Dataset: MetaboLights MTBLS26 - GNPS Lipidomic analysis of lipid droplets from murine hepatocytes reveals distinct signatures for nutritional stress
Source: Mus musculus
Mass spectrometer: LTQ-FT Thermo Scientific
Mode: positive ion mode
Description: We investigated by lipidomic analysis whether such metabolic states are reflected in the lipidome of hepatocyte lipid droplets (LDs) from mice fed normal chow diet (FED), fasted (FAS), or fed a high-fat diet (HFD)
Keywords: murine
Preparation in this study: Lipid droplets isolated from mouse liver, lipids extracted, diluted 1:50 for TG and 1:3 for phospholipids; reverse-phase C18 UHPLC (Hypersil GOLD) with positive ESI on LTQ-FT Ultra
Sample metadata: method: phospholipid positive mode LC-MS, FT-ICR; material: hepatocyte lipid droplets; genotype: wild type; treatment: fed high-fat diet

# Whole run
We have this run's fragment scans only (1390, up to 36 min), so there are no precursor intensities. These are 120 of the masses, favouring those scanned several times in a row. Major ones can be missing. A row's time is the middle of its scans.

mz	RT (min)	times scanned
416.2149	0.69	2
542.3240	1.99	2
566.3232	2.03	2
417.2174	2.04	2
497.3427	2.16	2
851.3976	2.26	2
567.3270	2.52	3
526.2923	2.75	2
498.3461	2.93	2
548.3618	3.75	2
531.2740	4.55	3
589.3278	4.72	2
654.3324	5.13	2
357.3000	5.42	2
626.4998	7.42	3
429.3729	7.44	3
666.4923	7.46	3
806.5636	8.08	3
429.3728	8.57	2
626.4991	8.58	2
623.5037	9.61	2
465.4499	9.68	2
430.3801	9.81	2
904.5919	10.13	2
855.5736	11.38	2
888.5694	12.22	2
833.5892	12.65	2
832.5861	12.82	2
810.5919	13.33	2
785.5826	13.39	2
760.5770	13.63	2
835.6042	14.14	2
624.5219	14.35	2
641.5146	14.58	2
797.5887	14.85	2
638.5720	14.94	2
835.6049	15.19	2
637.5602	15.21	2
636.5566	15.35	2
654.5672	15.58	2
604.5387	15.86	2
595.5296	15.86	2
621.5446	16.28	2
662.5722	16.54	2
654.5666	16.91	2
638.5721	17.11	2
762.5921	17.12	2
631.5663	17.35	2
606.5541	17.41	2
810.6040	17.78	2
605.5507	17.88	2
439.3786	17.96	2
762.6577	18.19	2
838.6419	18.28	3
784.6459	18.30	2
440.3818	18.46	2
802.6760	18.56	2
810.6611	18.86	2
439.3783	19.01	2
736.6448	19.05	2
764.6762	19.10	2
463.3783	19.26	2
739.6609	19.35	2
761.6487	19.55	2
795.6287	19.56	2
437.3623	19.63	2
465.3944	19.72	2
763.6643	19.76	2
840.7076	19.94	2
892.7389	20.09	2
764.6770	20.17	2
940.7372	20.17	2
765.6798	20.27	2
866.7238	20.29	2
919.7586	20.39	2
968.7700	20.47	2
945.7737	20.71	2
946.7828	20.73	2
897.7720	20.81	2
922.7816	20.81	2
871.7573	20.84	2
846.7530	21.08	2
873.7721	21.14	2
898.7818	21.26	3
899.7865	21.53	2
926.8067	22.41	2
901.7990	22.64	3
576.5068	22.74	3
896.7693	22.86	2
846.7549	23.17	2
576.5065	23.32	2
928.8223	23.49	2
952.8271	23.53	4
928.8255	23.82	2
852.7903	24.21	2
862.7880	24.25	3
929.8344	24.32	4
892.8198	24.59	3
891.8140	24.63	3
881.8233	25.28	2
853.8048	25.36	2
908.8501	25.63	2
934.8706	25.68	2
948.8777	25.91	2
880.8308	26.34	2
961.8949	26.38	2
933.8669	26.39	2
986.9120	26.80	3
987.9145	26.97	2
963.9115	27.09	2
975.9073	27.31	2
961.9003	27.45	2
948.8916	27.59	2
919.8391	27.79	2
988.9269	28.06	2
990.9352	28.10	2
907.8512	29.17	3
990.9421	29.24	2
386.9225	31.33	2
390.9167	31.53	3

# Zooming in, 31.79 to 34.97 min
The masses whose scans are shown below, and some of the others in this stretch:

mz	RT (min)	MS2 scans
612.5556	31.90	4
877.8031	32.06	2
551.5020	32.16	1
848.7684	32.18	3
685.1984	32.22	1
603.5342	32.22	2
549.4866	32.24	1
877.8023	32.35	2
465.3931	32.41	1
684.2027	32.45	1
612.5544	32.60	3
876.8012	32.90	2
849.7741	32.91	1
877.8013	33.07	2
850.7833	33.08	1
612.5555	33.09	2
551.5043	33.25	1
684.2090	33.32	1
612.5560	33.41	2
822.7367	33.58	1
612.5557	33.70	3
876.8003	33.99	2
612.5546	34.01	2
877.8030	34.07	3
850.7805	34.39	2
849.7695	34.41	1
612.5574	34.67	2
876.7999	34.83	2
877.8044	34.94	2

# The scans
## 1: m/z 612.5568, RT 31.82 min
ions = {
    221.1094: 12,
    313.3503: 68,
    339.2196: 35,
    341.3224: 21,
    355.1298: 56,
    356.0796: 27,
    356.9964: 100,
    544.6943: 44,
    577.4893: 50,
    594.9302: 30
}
Tentative composition C37H74NO5+. This scan alone may not settle the call. Some main peaks are unassigned, so the spectrum may be mixed.

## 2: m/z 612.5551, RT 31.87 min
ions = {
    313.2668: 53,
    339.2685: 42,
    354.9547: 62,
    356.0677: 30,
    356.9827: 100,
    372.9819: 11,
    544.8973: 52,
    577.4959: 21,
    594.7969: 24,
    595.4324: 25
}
Tentative composition C37H74NO5+. Some main peaks are unassigned, so the spectrum may be mixed.

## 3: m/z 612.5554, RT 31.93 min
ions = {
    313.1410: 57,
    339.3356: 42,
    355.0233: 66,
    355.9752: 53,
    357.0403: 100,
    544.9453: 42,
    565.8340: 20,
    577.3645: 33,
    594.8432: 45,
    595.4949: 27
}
Tentative composition C37H74NO5+. This scan alone may not settle the call. Some main peaks are unassigned, so the spectrum may be mixed.

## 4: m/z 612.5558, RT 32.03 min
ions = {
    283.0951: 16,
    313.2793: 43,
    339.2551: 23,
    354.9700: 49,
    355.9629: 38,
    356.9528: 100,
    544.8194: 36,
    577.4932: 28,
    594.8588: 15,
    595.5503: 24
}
Tentative composition C37H74NO5+. Some main peaks are unassigned, so the spectrum may be mixed.

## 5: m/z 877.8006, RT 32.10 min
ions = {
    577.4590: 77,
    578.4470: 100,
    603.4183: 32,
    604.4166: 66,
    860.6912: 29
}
Tentative composition C55H106NO6+. What was isolated is the M+1 isotope of that ion.

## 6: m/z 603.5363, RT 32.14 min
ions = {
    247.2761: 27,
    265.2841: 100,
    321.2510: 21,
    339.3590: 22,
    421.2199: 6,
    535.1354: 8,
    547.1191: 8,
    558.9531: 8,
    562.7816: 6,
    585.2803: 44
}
Tentative composition C39H71O4+. This scan alone may not settle the call. Some main peaks are unassigned, so the spectrum may be mixed.

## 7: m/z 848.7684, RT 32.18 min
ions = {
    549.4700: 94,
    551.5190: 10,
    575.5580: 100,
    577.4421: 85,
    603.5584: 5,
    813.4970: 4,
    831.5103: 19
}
Tentative composition C53H102NO6+.
Fragment ions:
m/z 603.5584 C36H75O6+

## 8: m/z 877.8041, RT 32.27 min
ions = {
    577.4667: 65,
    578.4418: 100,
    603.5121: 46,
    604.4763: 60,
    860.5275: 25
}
Tentative composition C55H106NO6+. What was isolated is the M+1 isotope of that ion.

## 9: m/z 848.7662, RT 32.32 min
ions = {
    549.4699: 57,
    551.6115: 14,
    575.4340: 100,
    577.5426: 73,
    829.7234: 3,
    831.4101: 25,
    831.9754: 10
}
Tentative composition C53H102NO6+. This scan alone may not settle the call.
Fragment ions:
m/z 551.6115 C38H79O+

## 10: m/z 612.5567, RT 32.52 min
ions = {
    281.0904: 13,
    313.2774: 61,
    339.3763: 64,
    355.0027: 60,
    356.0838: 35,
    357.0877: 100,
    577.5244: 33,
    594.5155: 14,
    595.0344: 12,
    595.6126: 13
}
Tentative composition C37H74NO5+. Some main peaks are unassigned, so the spectrum may be mixed.

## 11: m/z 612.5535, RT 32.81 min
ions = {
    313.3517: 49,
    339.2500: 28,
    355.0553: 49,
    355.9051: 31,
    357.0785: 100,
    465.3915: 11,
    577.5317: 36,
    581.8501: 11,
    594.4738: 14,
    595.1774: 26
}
Tentative composition C37H74NO5+. This scan alone may not settle the call. Some main peaks are unassigned, so the spectrum may be mixed.

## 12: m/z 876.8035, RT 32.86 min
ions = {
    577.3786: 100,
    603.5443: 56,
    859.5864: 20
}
Tentative composition C55H106NO6+. Some main peaks are unassigned, so the spectrum may be mixed.

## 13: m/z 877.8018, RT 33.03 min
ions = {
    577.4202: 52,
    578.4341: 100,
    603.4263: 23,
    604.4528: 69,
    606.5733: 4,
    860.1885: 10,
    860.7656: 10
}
Tentative composition C55H106NO6+. What was isolated is the M+1 isotope of that ion.

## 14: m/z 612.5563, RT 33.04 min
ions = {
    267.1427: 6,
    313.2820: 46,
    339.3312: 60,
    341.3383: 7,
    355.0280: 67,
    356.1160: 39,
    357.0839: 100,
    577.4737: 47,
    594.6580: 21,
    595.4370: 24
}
Tentative composition C37H74NO5+. Some main peaks are unassigned, so the spectrum may be mixed.

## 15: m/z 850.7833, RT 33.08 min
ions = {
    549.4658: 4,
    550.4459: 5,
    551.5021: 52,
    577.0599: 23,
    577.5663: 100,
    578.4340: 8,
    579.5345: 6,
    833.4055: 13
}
Tentative composition C53H104NO6+.

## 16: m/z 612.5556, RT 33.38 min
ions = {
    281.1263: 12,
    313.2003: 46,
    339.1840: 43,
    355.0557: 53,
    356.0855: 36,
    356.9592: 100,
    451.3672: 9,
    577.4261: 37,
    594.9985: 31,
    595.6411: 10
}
Tentative composition C37H74NO5+. This scan alone may not settle the call. Some main peaks are unassigned, so the spectrum may be mixed.

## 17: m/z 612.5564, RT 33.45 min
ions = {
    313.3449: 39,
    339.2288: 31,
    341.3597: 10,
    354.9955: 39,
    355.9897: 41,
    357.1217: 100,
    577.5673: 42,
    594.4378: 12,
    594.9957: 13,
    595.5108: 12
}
Tentative composition C37H74NO5+. This scan alone may not settle the call. Some main peaks are unassigned, so the spectrum may be mixed.

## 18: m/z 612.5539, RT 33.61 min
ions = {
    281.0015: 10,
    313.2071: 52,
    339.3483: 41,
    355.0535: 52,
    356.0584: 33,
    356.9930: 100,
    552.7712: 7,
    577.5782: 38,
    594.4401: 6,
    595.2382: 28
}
Tentative composition C37H74NO5+. This scan alone may not settle the call. Some main peaks are unassigned, so the spectrum may be mixed.

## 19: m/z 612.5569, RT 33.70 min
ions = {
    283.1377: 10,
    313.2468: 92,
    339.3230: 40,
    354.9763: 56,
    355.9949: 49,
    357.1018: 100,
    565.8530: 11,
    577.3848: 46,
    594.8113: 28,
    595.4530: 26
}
Tentative composition C37H74NO5+. This scan alone may not settle the call. Some main peaks are unassigned, so the spectrum may be mixed.

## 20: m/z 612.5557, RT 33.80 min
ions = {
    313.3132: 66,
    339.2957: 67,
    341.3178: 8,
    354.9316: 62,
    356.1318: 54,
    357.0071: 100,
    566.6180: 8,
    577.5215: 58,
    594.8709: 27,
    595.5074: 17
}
Tentative composition C37H74NO5+. Some main peaks are unassigned, so the spectrum may be mixed.

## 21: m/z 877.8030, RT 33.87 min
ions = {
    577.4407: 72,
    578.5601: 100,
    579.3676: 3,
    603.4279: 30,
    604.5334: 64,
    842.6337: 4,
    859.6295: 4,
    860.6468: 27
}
Tentative composition C55H106NO6+. What was isolated is the M+1 isotope of that ion.

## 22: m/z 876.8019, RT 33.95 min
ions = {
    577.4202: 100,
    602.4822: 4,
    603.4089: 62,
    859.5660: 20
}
Tentative composition C55H106NO6+. Some main peaks are unassigned, so the spectrum may be mixed.

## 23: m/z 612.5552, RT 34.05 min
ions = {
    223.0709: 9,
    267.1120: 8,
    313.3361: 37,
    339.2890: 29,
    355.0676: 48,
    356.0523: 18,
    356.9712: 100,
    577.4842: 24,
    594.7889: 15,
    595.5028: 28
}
Tentative composition C37H74NO5+. Some main peaks are unassigned, so the spectrum may be mixed.

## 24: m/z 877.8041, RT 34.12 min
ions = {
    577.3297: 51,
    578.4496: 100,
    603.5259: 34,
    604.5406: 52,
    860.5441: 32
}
Tentative composition C55H106NO6+. What was isolated is the M+1 isotope of that ion.

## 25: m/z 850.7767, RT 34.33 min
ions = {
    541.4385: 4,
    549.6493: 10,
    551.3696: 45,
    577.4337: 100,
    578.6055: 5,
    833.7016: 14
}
Tentative composition C53H102NO6+. What was isolated is the M+2 isotope of that ion.

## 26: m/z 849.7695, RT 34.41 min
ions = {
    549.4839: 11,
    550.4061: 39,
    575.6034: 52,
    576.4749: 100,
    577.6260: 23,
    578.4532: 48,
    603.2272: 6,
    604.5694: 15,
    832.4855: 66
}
Tentative composition C53H102NO6+. What was isolated is the M+1 isotope of that ion.

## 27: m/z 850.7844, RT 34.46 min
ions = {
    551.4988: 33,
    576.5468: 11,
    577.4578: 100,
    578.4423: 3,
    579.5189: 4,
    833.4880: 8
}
Tentative composition C53H104NO6+. Some main peaks are unassigned, so the spectrum may be mixed.

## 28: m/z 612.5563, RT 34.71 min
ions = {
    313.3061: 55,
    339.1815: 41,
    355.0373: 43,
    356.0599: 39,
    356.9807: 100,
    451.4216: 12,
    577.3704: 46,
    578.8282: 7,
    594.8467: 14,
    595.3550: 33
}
Tentative composition C37H74NO5+. This scan alone may not settle the call. Some main peaks are unassigned, so the spectrum may be mixed.

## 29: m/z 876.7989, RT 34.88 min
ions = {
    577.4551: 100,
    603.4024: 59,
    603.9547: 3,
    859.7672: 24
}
Tentative composition C55H106NO6+. Some main peaks are unassigned, so the spectrum may be mixed.

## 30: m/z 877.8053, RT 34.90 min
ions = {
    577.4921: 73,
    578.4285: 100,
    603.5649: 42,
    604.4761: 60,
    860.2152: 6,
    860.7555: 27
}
Tentative composition C55H106NO6+. What was isolated is the M+1 isotope of that ion.

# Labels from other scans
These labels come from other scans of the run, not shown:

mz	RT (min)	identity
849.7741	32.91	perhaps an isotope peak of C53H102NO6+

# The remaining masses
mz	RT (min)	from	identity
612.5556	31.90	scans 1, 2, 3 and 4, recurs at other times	tentatively C37H74NO5+ (the spectrum may be mixed) (perhaps background, or a peak's tail)
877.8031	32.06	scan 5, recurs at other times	perhaps an isotope peak of C55H106NO6+ (perhaps background, or a peak's tail)
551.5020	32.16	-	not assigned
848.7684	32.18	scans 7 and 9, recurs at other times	tentatively C53H102NO6+ (perhaps background, or a peak's tail)
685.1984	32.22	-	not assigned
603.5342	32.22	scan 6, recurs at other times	tentatively C39H71O4+ (the spectrum may be mixed) (perhaps background, or a peak's tail)
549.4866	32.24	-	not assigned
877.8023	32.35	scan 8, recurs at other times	perhaps an isotope peak of C55H106NO6+ (perhaps background, or a peak's tail)
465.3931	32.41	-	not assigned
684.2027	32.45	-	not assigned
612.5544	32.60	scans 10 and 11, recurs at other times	tentatively C37H74NO5+ (the spectrum may be mixed) (perhaps background, or a peak's tail)
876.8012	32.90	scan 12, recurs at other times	tentatively C55H106NO6+ (the spectrum may be mixed) (perhaps background, or a peak's tail)
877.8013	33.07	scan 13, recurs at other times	perhaps an isotope peak of C55H106NO6+ (perhaps background, or a peak's tail)
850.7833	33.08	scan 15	tentatively C53H104NO6+
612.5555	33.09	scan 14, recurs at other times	tentatively C37H74NO5+ (the spectrum may be mixed) (perhaps background, or a peak's tail)
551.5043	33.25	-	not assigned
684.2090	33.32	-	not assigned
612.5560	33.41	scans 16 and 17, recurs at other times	tentatively C37H74NO5+ (the spectrum may be mixed) (perhaps background, or a peak's tail)
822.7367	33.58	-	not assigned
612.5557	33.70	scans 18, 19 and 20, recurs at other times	tentatively C37H74NO5+ (the spectrum may be mixed) (perhaps background, or a peak's tail)
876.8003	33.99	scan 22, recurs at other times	tentatively C55H106NO6+ (the spectrum may be mixed) (perhaps background, or a peak's tail)
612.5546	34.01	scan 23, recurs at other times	tentatively C37H74NO5+ (the spectrum may be mixed) (perhaps background, or a peak's tail)
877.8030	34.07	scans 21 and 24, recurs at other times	perhaps an isotope peak of C55H106NO6+ (perhaps background, or a peak's tail)
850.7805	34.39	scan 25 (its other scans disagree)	perhaps an isotope peak of C53H102NO6+
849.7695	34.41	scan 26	perhaps an isotope peak of C53H102NO6+
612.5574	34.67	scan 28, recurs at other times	tentatively C37H74NO5+ (the spectrum may be mixed) (perhaps background, or a peak's tail)
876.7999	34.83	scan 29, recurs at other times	tentatively C55H106NO6+ (the spectrum may be mixed) (perhaps background, or a peak's tail)
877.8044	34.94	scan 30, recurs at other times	perhaps an isotope peak of C55H106NO6+ (perhaps background, or a peak's tail)